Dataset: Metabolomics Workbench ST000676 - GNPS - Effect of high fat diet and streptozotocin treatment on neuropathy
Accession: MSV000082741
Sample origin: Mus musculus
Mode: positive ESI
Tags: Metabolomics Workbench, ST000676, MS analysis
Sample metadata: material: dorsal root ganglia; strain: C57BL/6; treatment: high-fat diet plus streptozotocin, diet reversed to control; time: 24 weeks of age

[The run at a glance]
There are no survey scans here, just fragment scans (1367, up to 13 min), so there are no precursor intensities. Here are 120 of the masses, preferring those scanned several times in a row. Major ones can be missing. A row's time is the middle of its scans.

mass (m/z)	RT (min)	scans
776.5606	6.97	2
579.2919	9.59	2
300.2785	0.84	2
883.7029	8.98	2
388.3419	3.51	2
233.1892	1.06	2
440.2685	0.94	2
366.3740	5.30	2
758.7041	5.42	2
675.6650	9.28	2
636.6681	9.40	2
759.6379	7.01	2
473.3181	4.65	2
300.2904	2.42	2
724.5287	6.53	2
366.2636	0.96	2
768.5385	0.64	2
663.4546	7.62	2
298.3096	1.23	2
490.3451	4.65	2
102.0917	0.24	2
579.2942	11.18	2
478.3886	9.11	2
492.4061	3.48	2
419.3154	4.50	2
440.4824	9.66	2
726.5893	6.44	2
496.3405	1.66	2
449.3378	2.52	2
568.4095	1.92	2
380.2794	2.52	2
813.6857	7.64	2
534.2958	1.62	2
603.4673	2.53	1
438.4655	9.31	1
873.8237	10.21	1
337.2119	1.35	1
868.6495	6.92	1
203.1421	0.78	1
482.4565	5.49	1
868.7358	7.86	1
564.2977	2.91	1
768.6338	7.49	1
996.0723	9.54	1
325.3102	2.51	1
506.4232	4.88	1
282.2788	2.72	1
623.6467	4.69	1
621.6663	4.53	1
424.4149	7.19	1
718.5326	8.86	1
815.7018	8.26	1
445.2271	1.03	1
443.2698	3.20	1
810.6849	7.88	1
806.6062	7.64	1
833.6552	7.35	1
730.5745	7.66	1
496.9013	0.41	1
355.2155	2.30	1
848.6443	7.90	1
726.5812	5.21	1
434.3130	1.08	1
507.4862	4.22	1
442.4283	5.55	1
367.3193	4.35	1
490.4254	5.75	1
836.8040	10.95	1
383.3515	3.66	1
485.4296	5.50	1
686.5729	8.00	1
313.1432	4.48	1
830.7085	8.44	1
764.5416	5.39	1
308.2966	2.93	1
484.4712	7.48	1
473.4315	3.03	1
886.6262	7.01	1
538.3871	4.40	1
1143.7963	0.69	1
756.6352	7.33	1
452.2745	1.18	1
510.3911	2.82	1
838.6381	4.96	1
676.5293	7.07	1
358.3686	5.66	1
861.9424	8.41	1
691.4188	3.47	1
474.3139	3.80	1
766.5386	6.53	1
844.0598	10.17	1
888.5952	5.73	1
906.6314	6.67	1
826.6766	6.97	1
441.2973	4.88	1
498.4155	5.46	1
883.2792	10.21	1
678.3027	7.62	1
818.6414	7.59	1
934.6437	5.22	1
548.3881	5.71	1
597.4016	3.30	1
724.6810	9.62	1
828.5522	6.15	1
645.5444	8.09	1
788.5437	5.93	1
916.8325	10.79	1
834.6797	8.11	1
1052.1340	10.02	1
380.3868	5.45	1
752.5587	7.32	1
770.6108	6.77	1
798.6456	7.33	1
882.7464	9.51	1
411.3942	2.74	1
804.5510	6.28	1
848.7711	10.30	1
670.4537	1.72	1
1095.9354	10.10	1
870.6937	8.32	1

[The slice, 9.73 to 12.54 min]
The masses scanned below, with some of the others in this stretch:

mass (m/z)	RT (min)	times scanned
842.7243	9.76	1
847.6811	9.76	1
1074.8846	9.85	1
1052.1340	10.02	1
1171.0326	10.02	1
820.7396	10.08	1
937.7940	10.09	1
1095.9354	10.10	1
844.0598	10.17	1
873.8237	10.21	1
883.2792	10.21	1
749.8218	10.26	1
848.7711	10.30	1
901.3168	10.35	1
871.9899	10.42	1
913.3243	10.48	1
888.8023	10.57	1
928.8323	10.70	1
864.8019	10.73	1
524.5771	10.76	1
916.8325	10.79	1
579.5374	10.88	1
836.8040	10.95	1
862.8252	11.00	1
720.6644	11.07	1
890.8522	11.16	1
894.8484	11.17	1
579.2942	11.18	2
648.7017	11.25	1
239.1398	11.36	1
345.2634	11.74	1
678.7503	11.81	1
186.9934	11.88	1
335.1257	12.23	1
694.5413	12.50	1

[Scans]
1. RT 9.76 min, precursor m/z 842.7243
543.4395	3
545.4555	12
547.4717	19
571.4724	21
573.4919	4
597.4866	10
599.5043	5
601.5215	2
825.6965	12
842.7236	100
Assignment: [M+NH4]+ of TG 50:5, C53H92O6 (rule-based lipid annotation).
Fragment ions: 543.4395 C35H59O4+; 545.4555 C35H61O4+; 547.4717 C35H63O4+; 571.4724 C37H63O4+; 597.4866 C39H65O4+; 599.5043 C39H67O4+; 601.5215 C39H69O4+; 825.6965 C53H93O6+ (NH3 lost); 842.7236 C53H96NO6+ precursor

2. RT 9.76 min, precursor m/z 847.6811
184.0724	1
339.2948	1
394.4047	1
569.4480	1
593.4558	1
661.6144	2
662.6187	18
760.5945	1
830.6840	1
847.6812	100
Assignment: Comes out with scan 1, and together they fit one molecule, C53H92O6, as [M+NH4]+ there and [M+Na]+ here. That would make the ion C53H92NaO6+.
Fragment ions: 661.6144 C43H81O4+ (C10H11NaO2 lost); 847.6812 C53H92NaO6+ precursor

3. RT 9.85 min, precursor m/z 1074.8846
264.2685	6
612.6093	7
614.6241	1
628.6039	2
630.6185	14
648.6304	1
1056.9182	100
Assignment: Best ion formula, uncertain: C63H121NNaO10+. This ion alone may not settle the call.

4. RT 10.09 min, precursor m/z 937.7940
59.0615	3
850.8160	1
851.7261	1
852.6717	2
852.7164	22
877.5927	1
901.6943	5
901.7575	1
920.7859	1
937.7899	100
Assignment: Best ion formula, uncertain: C59H105N2O6+. This ion alone may not settle the call. (p = 0.76).
Fragment ions: 852.7164 C58H94NO3+; 937.7899 C59H105N2O6+ precursor

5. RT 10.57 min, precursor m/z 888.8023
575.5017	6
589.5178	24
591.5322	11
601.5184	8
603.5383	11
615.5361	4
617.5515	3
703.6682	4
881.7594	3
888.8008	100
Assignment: Ion formula C56H106NO6+; adduct and structure open. (p = 1.00). Likely class: Glycerolipids.
Fragment ions: 575.5017 C37H67O4+; 589.5178 C38H69O4+; 591.5322 C38H71O4+; 601.5184 C39H69O4+; 615.5361 C40H71O4+; 617.5515 C40H73O4+; 888.8008 C56H106NO6+ precursor

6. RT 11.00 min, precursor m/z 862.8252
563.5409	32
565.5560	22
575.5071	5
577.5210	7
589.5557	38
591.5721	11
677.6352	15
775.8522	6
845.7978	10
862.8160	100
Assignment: Ion formula C55H108NO5+; adduct and structure open. (p = 1.00). Likely class: Glycerolipids.
Fragment ions: 563.5409 C37H71O3+; 565.5560 C37H73O3+; 577.5210 C37H69O4+; 589.5557 C39H73O3+; 591.5721 C39H75O3+; 845.7978 C55H105O5+ (NH3 lost); 862.8160 C55H108NO5+ precursor

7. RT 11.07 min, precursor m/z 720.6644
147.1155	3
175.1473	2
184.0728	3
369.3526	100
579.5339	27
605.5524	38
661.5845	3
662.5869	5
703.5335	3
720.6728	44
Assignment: Ion formula C49H86NO2+; adduct and structure open. (p = 0.99). Likely class: Steroids and steroid derivatives.
Fragment ions: 369.3526 C27H45+; 579.5339 C40H69NO+•; 605.5524 C42H71NO+•; 662.5869 C45H76NO2+ (C4H10 lost); 720.6728 C49H86NO2+ precursor

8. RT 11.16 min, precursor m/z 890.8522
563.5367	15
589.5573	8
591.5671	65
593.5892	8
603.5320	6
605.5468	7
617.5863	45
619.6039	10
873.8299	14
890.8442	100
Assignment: Formula C57H108O5 ([M+NH4]+), rings plus double bonds: 4. No structure assigned.
Fragment ions: 563.5367 C37H71O3+; 589.5573 C39H73O3+; 591.5671 C39H75O3+; 593.5892 C39H77O3+; 605.5468 C39H73O4+; 617.5863 C41H77O3+; 619.6039 C41H79O3+; 873.8299 C57H109O5+ (NH3 lost); 890.8442 C57H112NO5+ precursor

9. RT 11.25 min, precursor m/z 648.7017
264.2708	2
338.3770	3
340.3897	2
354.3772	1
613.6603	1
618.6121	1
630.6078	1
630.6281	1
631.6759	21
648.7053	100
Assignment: Best ion formula, uncertain: C44H90NO+. A better scan would help confirm this. (p = 0.75).
Fragment ions: 338.3770 C23H48N+; 631.6759 C44H87O+ (NH3 lost); 648.7053 C44H90NO+ precursor

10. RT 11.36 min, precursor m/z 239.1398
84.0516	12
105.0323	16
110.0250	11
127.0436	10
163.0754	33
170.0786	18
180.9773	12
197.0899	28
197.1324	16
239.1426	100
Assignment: Unassigned.

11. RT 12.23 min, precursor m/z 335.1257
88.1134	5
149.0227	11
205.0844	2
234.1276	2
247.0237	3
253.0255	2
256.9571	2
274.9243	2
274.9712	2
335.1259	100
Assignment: Ion formula C19H20NaO4+; adduct and structure open. This ion alone may not settle the call.

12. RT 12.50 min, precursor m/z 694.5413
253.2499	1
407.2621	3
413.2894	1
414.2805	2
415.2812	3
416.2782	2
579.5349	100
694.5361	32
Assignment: Ion formula C37H77NO8P+; adduct and structure open.

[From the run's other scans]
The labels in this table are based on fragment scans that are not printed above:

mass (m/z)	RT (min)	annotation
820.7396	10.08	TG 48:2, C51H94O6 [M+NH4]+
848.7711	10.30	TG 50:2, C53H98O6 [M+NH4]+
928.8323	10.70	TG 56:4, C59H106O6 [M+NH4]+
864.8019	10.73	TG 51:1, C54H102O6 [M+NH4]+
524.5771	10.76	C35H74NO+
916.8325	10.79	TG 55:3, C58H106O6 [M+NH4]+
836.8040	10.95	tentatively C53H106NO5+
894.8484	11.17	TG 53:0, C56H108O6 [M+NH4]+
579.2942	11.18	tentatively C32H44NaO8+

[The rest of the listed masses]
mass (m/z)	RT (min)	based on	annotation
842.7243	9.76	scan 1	TG 50:5, C53H92O6 [M+NH4]+
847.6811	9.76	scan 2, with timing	probably [M+Na]+ of the molecule that gives 842.7243 (TG 50:5)
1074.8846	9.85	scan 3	tentatively C63H121NNaO10+
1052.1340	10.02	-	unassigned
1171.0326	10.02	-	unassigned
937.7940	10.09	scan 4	tentatively C59H105N2O6+
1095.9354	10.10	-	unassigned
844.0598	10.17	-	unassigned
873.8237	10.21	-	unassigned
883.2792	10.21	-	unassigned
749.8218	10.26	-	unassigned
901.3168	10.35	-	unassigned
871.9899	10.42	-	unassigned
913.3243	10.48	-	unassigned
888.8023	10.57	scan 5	C56H106NO6+
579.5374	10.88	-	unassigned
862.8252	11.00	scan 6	C55H108NO5+
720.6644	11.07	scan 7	C49H86NO2+
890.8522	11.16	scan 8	probably C57H108O5 [M+NH4]+
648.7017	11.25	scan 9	tentatively C44H90NO+
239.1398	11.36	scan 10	unassigned
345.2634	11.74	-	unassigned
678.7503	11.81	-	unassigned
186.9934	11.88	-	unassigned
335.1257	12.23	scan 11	probably C19H20NaO4+
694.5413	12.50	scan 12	probably C37H77NO8P+

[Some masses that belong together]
- At 9.76 min, 2 masses probably come from one molecule, TG 50:5 (C53H92O6): 842.7243 [M+NH4]+ and 847.6811 [M+Na]+.